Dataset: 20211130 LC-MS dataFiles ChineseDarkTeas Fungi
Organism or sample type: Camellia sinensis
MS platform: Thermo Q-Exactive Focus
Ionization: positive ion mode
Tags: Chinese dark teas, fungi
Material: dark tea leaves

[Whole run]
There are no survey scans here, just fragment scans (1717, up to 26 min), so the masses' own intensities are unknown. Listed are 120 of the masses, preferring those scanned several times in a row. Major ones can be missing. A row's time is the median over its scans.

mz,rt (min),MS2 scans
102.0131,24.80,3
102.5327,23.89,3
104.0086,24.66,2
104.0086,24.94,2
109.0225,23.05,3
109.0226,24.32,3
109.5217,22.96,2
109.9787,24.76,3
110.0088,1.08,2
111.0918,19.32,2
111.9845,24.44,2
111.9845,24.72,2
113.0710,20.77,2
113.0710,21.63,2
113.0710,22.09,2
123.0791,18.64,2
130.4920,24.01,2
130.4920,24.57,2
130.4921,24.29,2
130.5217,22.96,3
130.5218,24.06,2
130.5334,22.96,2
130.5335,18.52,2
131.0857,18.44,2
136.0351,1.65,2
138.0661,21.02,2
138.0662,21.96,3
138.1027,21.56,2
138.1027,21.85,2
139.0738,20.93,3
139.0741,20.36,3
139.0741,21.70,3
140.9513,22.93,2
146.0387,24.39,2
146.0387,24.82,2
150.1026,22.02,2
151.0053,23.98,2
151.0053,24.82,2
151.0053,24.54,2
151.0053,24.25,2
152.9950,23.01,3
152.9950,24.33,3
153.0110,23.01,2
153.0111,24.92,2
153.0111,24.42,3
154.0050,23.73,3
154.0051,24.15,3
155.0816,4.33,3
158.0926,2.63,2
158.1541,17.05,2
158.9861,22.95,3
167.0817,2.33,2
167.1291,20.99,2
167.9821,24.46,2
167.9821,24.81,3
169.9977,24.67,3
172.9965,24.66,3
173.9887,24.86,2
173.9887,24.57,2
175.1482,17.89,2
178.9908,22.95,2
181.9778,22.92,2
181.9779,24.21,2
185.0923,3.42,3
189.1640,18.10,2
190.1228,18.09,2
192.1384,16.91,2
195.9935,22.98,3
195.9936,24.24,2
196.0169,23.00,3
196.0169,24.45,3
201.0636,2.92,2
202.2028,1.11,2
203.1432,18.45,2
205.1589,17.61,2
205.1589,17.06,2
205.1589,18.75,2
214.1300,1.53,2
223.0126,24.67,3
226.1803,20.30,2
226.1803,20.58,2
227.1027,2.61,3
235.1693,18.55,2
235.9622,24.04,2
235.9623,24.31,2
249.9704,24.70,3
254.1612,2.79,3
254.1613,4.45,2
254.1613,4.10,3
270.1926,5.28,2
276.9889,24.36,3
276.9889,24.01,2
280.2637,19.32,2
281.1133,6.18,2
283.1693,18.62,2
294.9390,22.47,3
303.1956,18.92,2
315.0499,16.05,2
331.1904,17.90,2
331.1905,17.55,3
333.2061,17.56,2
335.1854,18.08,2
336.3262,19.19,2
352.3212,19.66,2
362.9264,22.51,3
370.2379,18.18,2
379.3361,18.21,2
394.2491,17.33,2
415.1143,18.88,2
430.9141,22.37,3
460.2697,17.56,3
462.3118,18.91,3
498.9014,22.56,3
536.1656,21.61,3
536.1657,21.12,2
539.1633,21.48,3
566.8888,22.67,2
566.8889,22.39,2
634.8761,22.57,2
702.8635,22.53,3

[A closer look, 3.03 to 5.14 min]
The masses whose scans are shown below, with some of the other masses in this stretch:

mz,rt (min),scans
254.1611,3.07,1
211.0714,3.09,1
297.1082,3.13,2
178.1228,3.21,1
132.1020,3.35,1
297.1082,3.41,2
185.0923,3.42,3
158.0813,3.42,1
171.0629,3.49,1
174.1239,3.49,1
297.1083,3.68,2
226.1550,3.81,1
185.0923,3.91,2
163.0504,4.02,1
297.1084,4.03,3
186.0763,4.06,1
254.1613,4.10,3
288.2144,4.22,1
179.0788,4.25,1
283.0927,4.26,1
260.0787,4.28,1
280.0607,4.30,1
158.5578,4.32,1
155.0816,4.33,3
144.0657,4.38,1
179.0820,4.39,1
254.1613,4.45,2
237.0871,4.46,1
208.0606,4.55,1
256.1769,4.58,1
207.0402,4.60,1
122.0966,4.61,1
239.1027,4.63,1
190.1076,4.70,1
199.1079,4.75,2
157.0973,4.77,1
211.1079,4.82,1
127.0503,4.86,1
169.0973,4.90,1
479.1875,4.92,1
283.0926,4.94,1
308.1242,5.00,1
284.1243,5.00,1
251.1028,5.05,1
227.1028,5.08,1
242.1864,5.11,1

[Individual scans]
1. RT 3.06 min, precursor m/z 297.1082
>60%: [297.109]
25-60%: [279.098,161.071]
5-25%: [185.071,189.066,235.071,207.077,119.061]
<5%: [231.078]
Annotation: Likely formula C13H16N2O6 ([M+H]+, ion C13H17N2O6+).
Peaks: 119.061 = C7H7N2+ loss of C6H10O6; 161.071 = C9H9N2O+ loss of C4H8O5; 185.071 = C11H9N2O+; 189.066 = C10H9N2O2+ loss of C3H8O4; 207.077 = C10H11N2O3+ loss of C3H6O3; 231.078 = C12H11N2O3+; 235.071 = C11H11N2O4+ loss of C2H6O2; 279.098 = C13H15N2O5+ loss of H2O; 297.109 = precursor

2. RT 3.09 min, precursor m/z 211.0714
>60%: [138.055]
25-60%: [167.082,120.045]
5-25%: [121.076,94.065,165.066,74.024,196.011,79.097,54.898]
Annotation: Likely formula C9H10N2O4 ([M+H]+, ion C9H11N2O4+).
Peaks: 74.024 = C2H4NO2+ loss of C7H7NO2; 94.065 = C6H8N+ loss of C3H3NO4; 120.045 = C7H6NO+ loss of C2H5NO3; 121.076 = C7H9N2+ loss of C2H2O4; 138.055 = C7H8NO2+ loss of C2H3NO2; 165.066 = C8H9N2O2+ loss of CH2O2; 167.082 = C8H11N2O2+ loss of CO2
Structure candidates for C9H10N2O4 [M+H]+, most likely first: N=C1C=C(CC(N)C(=O)O)C(O)=CC1=O, p=0.13; N=CC=C1C=C(C(=O)O)NC(C(=O)O)C1 (in silico), p=0.09; O=C(O)c1cc2c([nH]1)CN(C(=O)O)CC2, p=0.04; none of these, p=0.74

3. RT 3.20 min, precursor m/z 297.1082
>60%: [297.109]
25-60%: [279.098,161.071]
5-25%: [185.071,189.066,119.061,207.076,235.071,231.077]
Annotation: Likely formula C13H16N2O6 ([M+H]+, ion C13H17N2O6+).
Peaks: 119.061 = C7H7N2+ loss of C6H10O6; 161.071 = C9H9N2O+ loss of C4H8O5; 185.071 = C11H9N2O+; 189.066 = C10H9N2O2+ loss of C3H8O4; 207.076 = C10H11N2O3+ loss of C3H6O3; 231.077 = C12H11N2O3+; 235.071 = C11H11N2O4+ loss of C2H6O2; 279.098 = C13H15N2O5+ loss of H2O; 297.109 = precursor

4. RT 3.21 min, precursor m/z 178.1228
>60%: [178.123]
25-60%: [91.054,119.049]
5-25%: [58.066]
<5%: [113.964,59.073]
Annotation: The ion is C11H16NO+.
Peaks: 58.066 = C3H8N+ loss of C8H8O; 91.054 = C7H7+ loss of C4H9NO; 119.049 = C8H7O+ loss of C3H9N; 178.123 = precursor
Structure candidates for C11H16NO [M]+, most likely first: (3-formylphenyl)methyl-trimethylazanium, C[N+](C)(C)Cc1cccc(C=O)c1, p=0.34; (2-formylphenyl)methyl-trimethylazanium, C[N+](C)(C)Cc1ccccc1C=O, p=0.27; trimethyl(phenacyl)azanium, C[N+](C)(C)CC(=O)c1ccccc1, p=0.16; (4-formylphenyl)methyl-trimethylazanium, C[N+](C)(C)Cc1ccc(C=O)cc1, p=0.04; none of these, p=0.19

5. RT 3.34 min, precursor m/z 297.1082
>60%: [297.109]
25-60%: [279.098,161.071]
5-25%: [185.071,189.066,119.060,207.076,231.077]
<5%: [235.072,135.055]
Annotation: Likely formula C13H16N2O6 ([M+H]+, ion C13H17N2O6+).
Peaks: 119.060 = C7H7N2+ loss of C6H10O6; 135.055 = C7H7N2O+ loss of C6H10O5; 161.071 = C9H9N2O+ loss of C4H8O5; 185.071 = C11H9N2O+; 189.066 = C10H9N2O2+ loss of C3H8O4; 207.076 = C10H11N2O3+ loss of C3H6O3; 231.077 = C12H11N2O3+; 235.072 = C11H11N2O4+ loss of C2H6O2; 279.098 = C13H15N2O5+ loss of H2O; 297.109 = precursor

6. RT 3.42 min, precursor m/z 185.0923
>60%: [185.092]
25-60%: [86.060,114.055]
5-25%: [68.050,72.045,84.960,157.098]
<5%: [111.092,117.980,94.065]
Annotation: The ion is C8H13N2O3+. Likely class: Carboxylic acids and derivatives.
Peaks: 68.050 = C4H6N+ loss of C4H7NO3; 72.045 = C3H6NO+ loss of C5H7NO2; 86.060 = C4H8NO+ loss of C4H5NO2; 94.065 = C6H8N+ loss of C2H5NO3; 111.092 = C6H11N2+ loss of C2H2O3; 114.055 = C5H8NO2+ loss of C3H5NO; 157.098 = C7H13N2O2+ loss of CO; 185.092 = precursor
Structure candidates for C8H12N2O3 [M+H]+, most likely first: S,R,R-cyclo(Ala, OHPro), CC1N=C(O)C2CC(O)CN2C1=O, p=0.16; none of these, p=0.84

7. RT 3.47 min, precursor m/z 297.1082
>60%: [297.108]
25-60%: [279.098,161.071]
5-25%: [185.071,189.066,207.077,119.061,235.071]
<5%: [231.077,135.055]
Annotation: Likely formula C13H16N2O6 ([M+H]+, ion C13H17N2O6+).
Peaks: 119.061 = C7H7N2+ loss of C6H10O6; 135.055 = C7H7N2O+ loss of C6H10O5; 161.071 = C9H9N2O+ loss of C4H8O5; 185.071 = C11H9N2O+; 189.066 = C10H9N2O2+ loss of C3H8O4; 207.077 = C10H11N2O3+ loss of C3H6O3; 231.077 = C12H11N2O3+; 235.071 = C11H11N2O4+ loss of C2H6O2; 279.098 = C13H15N2O5+ loss of H2O; 297.108 = precursor

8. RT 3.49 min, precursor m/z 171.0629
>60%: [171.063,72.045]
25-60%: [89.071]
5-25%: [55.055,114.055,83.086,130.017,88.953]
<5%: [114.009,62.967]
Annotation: Tentative composition C6H12NaO4+.

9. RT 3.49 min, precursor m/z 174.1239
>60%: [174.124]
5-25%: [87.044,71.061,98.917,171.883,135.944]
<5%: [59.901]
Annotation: Likely formula C7H15N3O2 ([M+H]+, ion C7H16N3O2+). Likely class: Carboxylic acids and derivatives.
Peaks: 71.061 = C3H7N2+ loss of C4H9NO2; 87.044 = C4H7O2+ loss of C3H9N3; 174.124 = precursor

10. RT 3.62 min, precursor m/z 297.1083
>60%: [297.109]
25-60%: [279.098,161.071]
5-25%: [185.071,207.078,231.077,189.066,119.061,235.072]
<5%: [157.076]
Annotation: Likely formula C13H16N2O6 ([M+H]+, ion C13H17N2O6+).
Peaks: 119.061 = C7H7N2+ loss of C6H10O6; 157.076 = C10H9N2+ loss of C3H8O6; 161.071 = C9H9N2O+ loss of C4H8O5; 185.071 = C11H9N2O+; 189.066 = C10H9N2O2+ loss of C3H8O4; 207.078 = C10H11N2O3+ loss of C3H6O3; 231.077 = C12H11N2O3+; 235.072 = C11H11N2O4+ loss of C2H6O2; 279.098 = C13H15N2O5+ loss of H2O; 297.109 = precursor

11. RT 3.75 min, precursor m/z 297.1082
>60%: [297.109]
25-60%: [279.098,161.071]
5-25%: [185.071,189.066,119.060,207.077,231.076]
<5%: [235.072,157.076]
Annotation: Likely formula C13H16N2O6 ([M+H]+, ion C13H17N2O6+).
Peaks: 119.060 = C7H7N2+ loss of C6H10O6; 157.076 = C10H9N2+ loss of C3H8O6; 161.071 = C9H9N2O+ loss of C4H8O5; 185.071 = C11H9N2O+; 189.066 = C10H9N2O2+ loss of C3H8O4; 207.077 = C10H11N2O3+ loss of C3H6O3; 235.072 = C11H11N2O4+ loss of C2H6O2; 279.098 = C13H15N2O5+ loss of H2O; 297.109 = precursor

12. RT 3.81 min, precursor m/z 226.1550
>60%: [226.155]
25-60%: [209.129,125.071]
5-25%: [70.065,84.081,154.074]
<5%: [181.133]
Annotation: Likely formula C11H19N3O2 ([M+H]+, ion C11H20N3O2+). Likely class: Carboxylic acids and derivatives.
Peaks: 70.065 = C4H8N+ loss of C7H12N2O2; 84.081 = C5H10N+ loss of C6H10N2O2; 125.071 = C6H9N2O+ loss of C5H11NO; 154.074 = C7H10N2O2+•; 181.133 = C10H17N2O+ loss of CH3NO; 209.129 = C11H17N2O2+ loss of NH3; 226.155 = precursor

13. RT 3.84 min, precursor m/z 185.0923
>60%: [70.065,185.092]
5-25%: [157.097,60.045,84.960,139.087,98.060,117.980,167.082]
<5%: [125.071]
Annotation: The ion is C8H13N2O3+. Likely class: Carboxylic acids and derivatives.
Peaks: 60.045 = C2H6NO+ loss of C6H7NO2; 70.065 = C4H8N+ loss of C4H5NO3; 98.060 = C5H8NO+ loss of C3H5NO2; 125.071 = C6H9N2O+ loss of C2H4O2; 139.087 = C7H11N2O+ loss of CH2O2; 157.097 = C7H13N2O2+ loss of CO; 167.082 = C8H11N2O2+ loss of H2O; 185.092 = precursor
Structure candidates for C8H12N2O3 [M+H]+, most likely first: O=C1NC(CO)C(=O)N2CCCC12, p=0.47; none of these, p=0.53

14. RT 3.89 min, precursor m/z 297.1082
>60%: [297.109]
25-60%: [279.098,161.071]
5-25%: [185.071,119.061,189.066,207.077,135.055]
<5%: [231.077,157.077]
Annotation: Likely formula C13H16N2O6 ([M+H]+, ion C13H17N2O6+).
Peaks: 119.061 = C7H7N2+ loss of C6H10O6; 135.055 = C7H7N2O+ loss of C6H10O5; 157.077 = C10H9N2+ loss of C3H8O6; 161.071 = C9H9N2O+ loss of C4H8O5; 185.071 = C11H9N2O+; 189.066 = C10H9N2O2+ loss of C3H8O4; 207.077 = C10H11N2O3+ loss of C3H6O3; 231.077 = C12H11N2O3+; 279.098 = C13H15N2O5+ loss of H2O; 297.109 = precursor

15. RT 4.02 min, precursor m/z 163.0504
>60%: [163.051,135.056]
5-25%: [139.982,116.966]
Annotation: Likely formula C8H6N2O2 ([M+H]+, ion C8H7N2O2+).
Peaks: 135.056 = C7H7N2O+ loss of CO; 163.051 = precursor
Structure candidates for C8H6N2O2 [M+H]+, most likely first: 1H-Benzimidazole-2-carboxylic acid, O=C(O)c1nc2ccccc2[nH]1, p=0.35; none of these, p=0.65

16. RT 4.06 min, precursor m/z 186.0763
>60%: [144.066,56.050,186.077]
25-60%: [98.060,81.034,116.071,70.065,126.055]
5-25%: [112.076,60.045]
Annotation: The ion is C8H12NO4+.
Peaks: 56.050 = C3H6N+ loss of C5H6O4; 60.045 = C2H6NO+ loss of C6H6O3; 70.065 = C4H8N+ loss of C4H4O4; 81.034 = C5H5O+ loss of C3H7NO3; 98.060 = C5H8NO+ loss of C3H4O3; 112.076 = C6H10NO+ loss of C2H2O3; 116.071 = C5H10NO2+ loss of C3H2O2; 126.055 = C6H8NO2+ loss of C2H4O2; 144.066 = C6H10NO3+ loss of C2H2O; 186.077 = precursor
Structure candidates for C8H13NO5 [M+H-H2O]+, most likely first: N2-Acetyl-aminoadipate, CC(=O)NC(CCCC(=O)O)C(=O)O, p=0.13; none of these, p=0.87

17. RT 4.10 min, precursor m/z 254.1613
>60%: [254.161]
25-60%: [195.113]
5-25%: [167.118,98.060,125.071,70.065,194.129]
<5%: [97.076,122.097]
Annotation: The ion is C11H20N5O2+. Likely class: Carboxylic acids and derivatives.
Peaks: 70.065 = C4H8N+ loss of C7H12N4O2; 97.076 = C5H9N2+ loss of C6H11N3O2; 98.060 = C5H8NO+ loss of C6H12N4O; 122.097 = C8H12N+ loss of C3H8N4O2; 125.071 = C6H9N2O+ loss of C5H11N3O; 167.118 = C9H15N2O+ loss of C2H5N3O; 194.129 = C10H16N3O+ loss of CH4N2O; 195.113 = C10H15N2O2+ loss of CH5N3; 254.161 = precursor

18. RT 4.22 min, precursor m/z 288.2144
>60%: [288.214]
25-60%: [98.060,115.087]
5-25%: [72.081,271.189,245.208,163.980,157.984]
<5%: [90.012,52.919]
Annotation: Mass differences fit NH3 to 271.189, HNCO to 245.208. Small ions: 72.081 C4H10N+. No formula scored well. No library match.

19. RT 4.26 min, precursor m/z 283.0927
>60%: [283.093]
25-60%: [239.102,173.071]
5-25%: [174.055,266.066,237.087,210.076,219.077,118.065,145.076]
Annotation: Likely formula C12H14N2O6 ([M+H]+, ion C12H15N2O6+). Likely class: Carboxylic acids and derivatives.
Peaks: 118.065 = C8H8N+ loss of C4H7NO6; 145.076 = C9H9N2+ loss of C3H6O6; 173.071 = C10H9N2O+ loss of C2H6O5; 174.055 = C10H8NO2+ loss of C2H7NO4; 210.076 = C10H12NO4+ loss of C2H3NO2; 219.077 = C11H11N2O3+ loss of CH2O2 + H2O; 237.087 = C11H13N2O4+ loss of CH2O2; 239.102 = C11H15N2O4+ loss of CO2; 266.066 = C12H12NO6+ loss of NH3; 283.093 = precursor

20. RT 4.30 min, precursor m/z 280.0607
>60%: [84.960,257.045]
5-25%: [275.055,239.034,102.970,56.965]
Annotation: Probably not a sample metabolite as such: calcium adduct ion, CaC10H14N3O4+.

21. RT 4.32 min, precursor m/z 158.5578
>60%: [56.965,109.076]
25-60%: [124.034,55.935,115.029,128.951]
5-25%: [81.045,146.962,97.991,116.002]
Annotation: No formula scored well. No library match.

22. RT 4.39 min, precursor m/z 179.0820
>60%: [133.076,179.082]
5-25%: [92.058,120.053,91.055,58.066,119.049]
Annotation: Tentative composition C9H11N2O2+.
Peaks: 58.066 = C3H8N+ loss of C6H3NO2; 91.055 = C7H7+ loss of C2H4N2O2; 119.049 = C8H7O+ loss of CH4N2O; 133.076 = C8H9N2+ loss of CH2O2; 179.082 = precursor

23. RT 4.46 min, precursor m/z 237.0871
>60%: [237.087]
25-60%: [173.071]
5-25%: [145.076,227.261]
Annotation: Likely formula C11H12N2O4 ([M+H]+, ion C11H13N2O4+).
Peaks: 145.076 = C9H9N2+ loss of C2H4O4; 173.071 = C10H9N2O+ loss of CH2O2 + H2O; 237.087 = precursor
Structure candidates for C11H12N2O4 [M+H]+, most likely first: O=C(O)C1CC2(O)c3cccc(O)c3NC2N1, p=0.14; none of these, p=0.86

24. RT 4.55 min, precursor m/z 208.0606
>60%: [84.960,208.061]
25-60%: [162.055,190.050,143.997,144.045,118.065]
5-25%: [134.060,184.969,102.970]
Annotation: Likely formula C10H9NO4 ([M+H]+, ion C10H10NO4+).
Peaks: 118.065 = C8H8N+ loss of C2H2O4; 134.060 = C8H8NO+ loss of C2H2O3; 144.045 = C9H6NO+ loss of CH2O2 + H2O; 162.055 = C9H8NO2+ loss of CH2O2; 190.050 = C10H8NO3+ loss of H2O; 208.061 = precursor

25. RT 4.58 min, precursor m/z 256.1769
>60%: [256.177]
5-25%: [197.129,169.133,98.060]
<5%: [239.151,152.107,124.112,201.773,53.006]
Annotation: Likely formula C11H21N5O2 ([M+H]+, ion C11H22N5O2+). Likely class: Carboxylic acids and derivatives.
Peaks: 98.060 = C5H8NO+ loss of C6H14N4O; 124.112 = C8H14N+ loss of C3H8N4O2; 152.107 = C9H14NO+ loss of C2H8N4O; 169.133 = C9H17N2O+ loss of C2H5N3O; 197.129 = C10H17N2O2+ loss of CH5N3; 239.151 = C11H19N4O2+ loss of NH3; 256.177 = precursor
Structure candidates for C11H21N5O2 [M+H]+, most likely first: CC(C)C1NC(=O)C(CCCNC(=N)N)NC1=O (in silico), p=0.17; none of these, p=0.83

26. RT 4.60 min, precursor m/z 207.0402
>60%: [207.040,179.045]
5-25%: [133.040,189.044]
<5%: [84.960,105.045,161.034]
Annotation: Likely formula C9H6N2O4 ([M+H]+, ion C9H7N2O4+).
Peaks: 105.045 = C6H5N2+ loss of C3H2O4; 133.040 = C7H5N2O+ loss of C2H2O3; 161.034 = C8H5N2O2+ loss of CH2O2; 179.045 = C8H7N2O3+ loss of CO; 207.040 = precursor

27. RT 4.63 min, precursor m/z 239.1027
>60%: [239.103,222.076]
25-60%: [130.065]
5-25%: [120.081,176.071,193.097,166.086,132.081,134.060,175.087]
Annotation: Likely formula C11H14N2O4 ([M+H]+, ion C11H15N2O4+). Likely class: Carboxylic acids and derivatives.
Peaks: 120.081 = C8H10N+ loss of C3H5NO4; 130.065 = C9H8N+ loss of C2H7NO4; 132.081 = C9H10N+ loss of C2H5NO4; 134.060 = C8H8NO+ loss of C3H7NO3; 166.086 = C9H12NO2+ loss of C2H3NO2; 175.087 = C10H11N2O+ loss of CH2O2 + H2O; 176.071 = C10H10NO2+ loss of CH5NO2; 193.097 = C10H13N2O2+ loss of CH2O2; 222.076 = C11H12NO4+ loss of NH3; 239.103 = precursor
Structure candidates for C11H14N2O4 [M+H]+, most likely first: 2-amino-3-[2-(carboxymethylamino)phenyl]propanoic acid, NC(Cc1ccccc1NCC(=O)O)C(=O)O, p=0.30; none of these, p=0.70

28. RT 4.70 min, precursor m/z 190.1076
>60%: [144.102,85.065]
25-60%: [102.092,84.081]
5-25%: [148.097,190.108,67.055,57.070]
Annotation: The ion is C8H16NO4+.
Peaks: 57.070 = C4H9+ loss of C4H7NO4; 67.055 = C5H7+ loss of C3H9NO4; 84.081 = C5H10N+ loss of C3H6O4; 85.065 = C5H9O+ loss of C3H7NO3; 102.092 = C5H12NO+ loss of C3H4O3; 144.102 = C7H14NO2+ loss of CH2O2; 148.097 = C6H14NO3+ loss of C2H2O; 190.108 = precursor

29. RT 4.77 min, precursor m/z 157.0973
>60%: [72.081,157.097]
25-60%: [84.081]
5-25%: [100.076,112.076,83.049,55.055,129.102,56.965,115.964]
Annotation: Likely formula C7H12N2O2 ([M+H]+, ion C7H13N2O2+).
Peaks: 55.055 = C4H7+ loss of C3H6N2O2; 72.081 = C4H10N+ loss of C3H3NO2; 83.049 = C5H7O+ loss of C2H6N2O; 84.081 = C5H10N+ loss of C2H3NO2; 100.076 = C5H10NO+ loss of C2H3NO; 112.076 = C6H10NO+ loss of CH3NO; 129.102 = C6H13N2O+ loss of CO; 157.097 = precursor

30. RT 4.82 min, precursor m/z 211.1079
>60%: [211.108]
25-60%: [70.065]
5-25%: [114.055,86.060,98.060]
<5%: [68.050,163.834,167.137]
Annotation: [M+H]+ of C10H14N2O3; a weak lead is Cyclic-Pro-hyp, O=C1C2CC(O)CN2C(=O)C2CCCN12 or something close to it. Likely class: Carboxylic acids and derivatives.
Peaks: 68.050 = C4H6N+ loss of C6H9NO3; 70.065 = C4H8N+ loss of C6H7NO3; 86.060 = C4H8NO+ loss of C6H7NO2; 98.060 = C5H8NO+ loss of C5H7NO2; 114.055 = C5H8NO2+ loss of C5H7NO; 211.108 = precursor

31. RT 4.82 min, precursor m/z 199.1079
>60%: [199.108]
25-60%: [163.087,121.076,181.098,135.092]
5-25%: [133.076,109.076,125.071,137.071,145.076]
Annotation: Likely formula C9H14N2O3 ([M+H]+, ion C9H15N2O3+). Likely class: Diazines.
Peaks: 109.076 = C6H9N2+ loss of C3H6O3; 121.076 = C7H9N2+ loss of C2H6O3; 125.071 = C6H9N2O+ loss of C3H6O2; 133.076 = C8H9N2+; 135.092 = C8H11N2+ loss of CH2O2 + H2O; 137.071 = C7H9N2O+ loss of C2H6O2; 145.076 = C9H9N2+ loss of 3 H2O; 163.087 = C9H11N2O+ loss of 2 H2O; 181.098 = C9H13N2O2+ loss of H2O; 199.108 = precursor
Structure candidates for C9H14N2O3 [M+H]+, most likely first: 2-Methyl-3-(2',3',4'-trihydroxybutyl)pyrazine, Cc1nccnc1CC(O)C(O)CO, p=0.26; 4-(6-methylpyrazin-2-yl)butane-1,2,3-triol, Cc1cncc(CC(O)C(O)CO)n1, p=0.22; none of these, p=0.52

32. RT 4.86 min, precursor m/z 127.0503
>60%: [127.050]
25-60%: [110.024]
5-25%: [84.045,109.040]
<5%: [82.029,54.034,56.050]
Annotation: [M+H]+, C5H6N2O2, c1(C)c[nH]c(=O)[nH]c1=O, Thymine [level 2]. Class: Organoheterocyclic compounds > Diazines.
Peaks: 54.034 = C3H4N+ loss of C2H3NO2; 56.050 = C3H6N+ loss of C2HNO2; 82.029 = C4H4NO+ loss of CH3NO; 84.045 = C4H6NO+ loss of HNCO; 109.040 = C5H5N2O+ loss of H2O; 110.024 = C5H4NO2+ loss of NH3; 127.050 = precursor

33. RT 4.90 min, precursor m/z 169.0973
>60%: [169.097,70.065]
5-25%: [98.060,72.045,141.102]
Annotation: The ion is C8H13N2O2+. Likely class: Carboxylic acids and derivatives.
Peaks: 70.065 = C4H8N+ loss of C4H5NO2; 72.045 = C3H6NO+ loss of C5H7NO; 98.060 = C5H8NO+ loss of C3H5NO; 141.102 = C7H13N2O+ loss of CO; 169.097 = precursor

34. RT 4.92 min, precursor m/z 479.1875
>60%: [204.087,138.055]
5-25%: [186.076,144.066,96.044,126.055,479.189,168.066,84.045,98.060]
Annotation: Likely (NAG)(NAM)-None, CC(=O)NC1C(OC2C(CO)OC(O)C(NC(C)=O)C2OC(C)C(=O)O)OC(CO)C(O)C1O or a close isomer (C19H32N2O13, [M+H-H2O]+). Likely class: Organooxygen compounds.
Peaks: 84.045 = C4H6NO+; 96.044 = C5H6NO+; 98.060 = C5H8NO+; 126.055 = C6H8NO2+; 138.055 = C7H8NO2+; 144.066 = C6H10NO3+; 168.066 = C8H10NO3+; 186.076 = C8H12NO4+; 204.087 = C8H14NO5+; 479.189 = precursor
Structure candidates, most likely first: (NAG)(NAM)-None, CC(=O)NC1C(OC2C(CO)OC(O)C(NC(C)=O)C2OC(C)C(=O)O)OC(CO)C(O)C1O as [M+H-H2O]+, p=0.48; (NAG)(anNAM)-None, CC(=O)NC1C(OC2C3COC(O3)C(NC(C)=O)C2OC(C)C(=O)O)OC(CO)C(O)C1O as [M+H]+, p=0.07; beta-MurNAc-(1->4)-GlcpNAc, CC(=O)NC1C(O)OC(CO)C(OC2OC(CO)C(O)C(OC(C)C(=O)O)C2NC(C)=O)C1O as [M+H-H2O]+, p=0.07; CC(=O)NC1C(OC(=O)C(C)OC2C(O)C(CO)OC(O)C2NC(C)=O)OC(CO)C(O)C1O as [M+H-H2O]+, p=0.03; none of these, p=0.35

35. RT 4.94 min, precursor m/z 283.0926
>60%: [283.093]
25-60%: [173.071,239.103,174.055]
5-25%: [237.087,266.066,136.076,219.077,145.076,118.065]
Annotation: Likely formula C12H14N2O6 ([M+H]+, ion C12H15N2O6+). Likely class: Carboxylic acids and derivatives.
Peaks: 118.065 = C8H8N+ loss of C4H7NO6; 136.076 = C8H10NO+ loss of C4H5NO5; 145.076 = C9H9N2+ loss of C3H6O6; 173.071 = C10H9N2O+ loss of C2H6O5; 174.055 = C10H8NO2+ loss of C2H7NO4; 219.077 = C11H11N2O3+ loss of CH2O2 + H2O; 237.087 = C11H13N2O4+ loss of CH2O2; 239.103 = C11H15N2O4+ loss of CO2; 266.066 = C12H12NO6+ loss of NH3; 283.093 = precursor

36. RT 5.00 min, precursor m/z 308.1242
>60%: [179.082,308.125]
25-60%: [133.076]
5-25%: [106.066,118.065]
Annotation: Tentative composition C14H18N3O5+.
Peaks: 106.066 = C7H8N+; 118.065 = C8H8N+ loss of C6H10N2O5; 133.076 = C8H9N2+ loss of C6H9NO5; 179.082 = C9H11N2O2+ loss of C5H7NO3; 308.125 = precursor

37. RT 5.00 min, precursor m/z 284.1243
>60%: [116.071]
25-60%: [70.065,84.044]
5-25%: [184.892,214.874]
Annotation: Likely formula C12H17N3O5 ([M+H]+, ion C12H18N3O5+).
Peaks: 70.065 = C4H8N+; 84.044 = C4H6NO+; 116.071 = C5H10NO2+ loss of C7H8N2O3
Structure candidates for C12H17N3O5 [M+H]+, most likely first: O=C1CCC(C(=O)NCC(=O)N2CCCC2C(=O)O)N1, p=0.28; CC1(C)NC(=O)N(CC(=O)N(CC(=O)O)C2CC2)C1=O, p=0.07; none of these, p=0.65

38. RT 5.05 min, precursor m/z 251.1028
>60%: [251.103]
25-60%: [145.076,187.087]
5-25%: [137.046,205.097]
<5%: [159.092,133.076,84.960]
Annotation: The ion is C12H15N2O4+.
Peaks: 133.076 = C8H9N2+ loss of C4H6O4; 145.076 = C9H9N2+ loss of C3H6O4; 159.092 = C10H11N2+ loss of C2H4O4; 187.087 = C11H11N2O+ loss of CH2O2 + H2O; 205.097 = C11H13N2O2+ loss of CH2O2; 251.103 = precursor

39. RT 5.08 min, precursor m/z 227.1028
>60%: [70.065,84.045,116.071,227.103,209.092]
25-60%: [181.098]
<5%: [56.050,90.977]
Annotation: Putatively PyroGlu-Pro (C10H14N2O4, [M+H]+): O=C1CCC(C(=O)N2CCCC2C(=O)O)N1. Belongs to Organic acids and derivatives / Carboxylic acids and derivatives.
Peaks: 56.050 = C3H6N+ loss of C7H9NO4; 70.065 = C4H8N+ pyrrolinium (proline/pyrrolidine immonium); 84.045 = C4H6NO+ loss of C6H9NO3; 116.071 = C5H10NO2+ loss of C5H5NO2; 181.098 = C9H13N2O2+ loss of CH2O2; 209.092 = C10H13N2O3+ loss of H2O; 227.103 = precursor

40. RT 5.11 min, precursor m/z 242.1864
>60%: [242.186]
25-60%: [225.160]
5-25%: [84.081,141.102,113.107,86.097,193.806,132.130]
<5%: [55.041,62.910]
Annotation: The ion is C12H24N3O2+.
Peaks: 84.081 = C5H10N+ loss of C7H14N2O2; 86.097 = C5H12N+ loss of C7H12N2O2; 113.107 = C6H13N2+ loss of C6H11NO2; 141.102 = C7H13N2O+ loss of C5H11NO; 225.160 = C12H21N2O2+ loss of NH3; 242.186 = precursor

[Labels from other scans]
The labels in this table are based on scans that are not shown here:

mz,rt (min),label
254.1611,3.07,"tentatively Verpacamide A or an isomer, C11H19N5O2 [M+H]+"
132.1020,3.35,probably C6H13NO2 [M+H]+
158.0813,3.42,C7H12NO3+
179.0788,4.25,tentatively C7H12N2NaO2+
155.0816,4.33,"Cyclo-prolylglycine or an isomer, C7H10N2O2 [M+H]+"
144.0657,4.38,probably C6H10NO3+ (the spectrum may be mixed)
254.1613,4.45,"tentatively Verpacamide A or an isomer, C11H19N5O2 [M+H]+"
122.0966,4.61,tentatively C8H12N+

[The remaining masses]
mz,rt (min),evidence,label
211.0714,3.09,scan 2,probably C9H10N2O4 [M+H]+
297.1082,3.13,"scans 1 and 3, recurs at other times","probably C13H16N2O6 [M+H]+ (perhaps background, or a peak's tail)"
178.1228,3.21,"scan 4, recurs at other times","C11H16NO+ (perhaps background, or a peak's tail)"
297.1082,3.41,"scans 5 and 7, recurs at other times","probably C13H16N2O6 [M+H]+ (perhaps background, or a peak's tail)"
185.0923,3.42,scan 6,C8H13N2O3+
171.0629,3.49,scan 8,tentatively C6H12NaO4+
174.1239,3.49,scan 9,probably C7H15N3O2 [M+H]+
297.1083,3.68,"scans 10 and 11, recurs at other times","probably C13H16N2O6 [M+H]+ (perhaps background, or a peak's tail)"
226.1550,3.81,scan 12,probably C11H19N3O2 [M+H]+
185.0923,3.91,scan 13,C8H13N2O3+
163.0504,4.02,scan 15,probably C8H6N2O2 [M+H]+
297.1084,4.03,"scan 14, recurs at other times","probably C13H16N2O6 [M+H]+ (perhaps background, or a peak's tail)"
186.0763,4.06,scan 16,C8H12NO4+
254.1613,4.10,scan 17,C11H20N5O2+
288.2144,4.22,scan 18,not assigned
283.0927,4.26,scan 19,probably C12H14N2O6 [M+H]+
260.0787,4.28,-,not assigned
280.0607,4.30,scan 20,probably a calcium adduct ion
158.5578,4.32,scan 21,not assigned
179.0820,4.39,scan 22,tentatively C9H11N2O2+
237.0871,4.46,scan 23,probably C11H12N2O4 [M+H]+
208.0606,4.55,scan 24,probably C10H9NO4 [M+H]+
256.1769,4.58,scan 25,probably C11H21N5O2 [M+H]+
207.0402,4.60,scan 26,probably C9H6N2O4 [M+H]+
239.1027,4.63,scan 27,probably C11H14N2O4 [M+H]+
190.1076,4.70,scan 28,C8H16NO4+
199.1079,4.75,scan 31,probably C9H14N2O3 [M+H]+
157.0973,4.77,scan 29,probably C7H12N2O2 [M+H]+
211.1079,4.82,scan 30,"tentatively Cyclic-Pro-hyp or an isomer, C10H14N2O3 [M+H]+"
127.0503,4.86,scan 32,"putatively Thymine, C5H6N2O2 [M+H]+"
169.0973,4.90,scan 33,C8H13N2O2+
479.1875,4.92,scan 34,"likely (NAG)(NAM)-None or an isomer, C19H32N2O13 [M+H-H2O]+"
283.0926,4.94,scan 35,probably C12H14N2O6 [M+H]+
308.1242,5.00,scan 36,tentatively C14H18N3O5+
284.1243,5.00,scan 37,probably C12H17N3O5 [M+H]+
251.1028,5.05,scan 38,C12H15N2O4+
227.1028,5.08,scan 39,"putatively PyroGlu-Pro, C10H14N2O4 [M+H]+"
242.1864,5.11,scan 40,C12H24N3O2+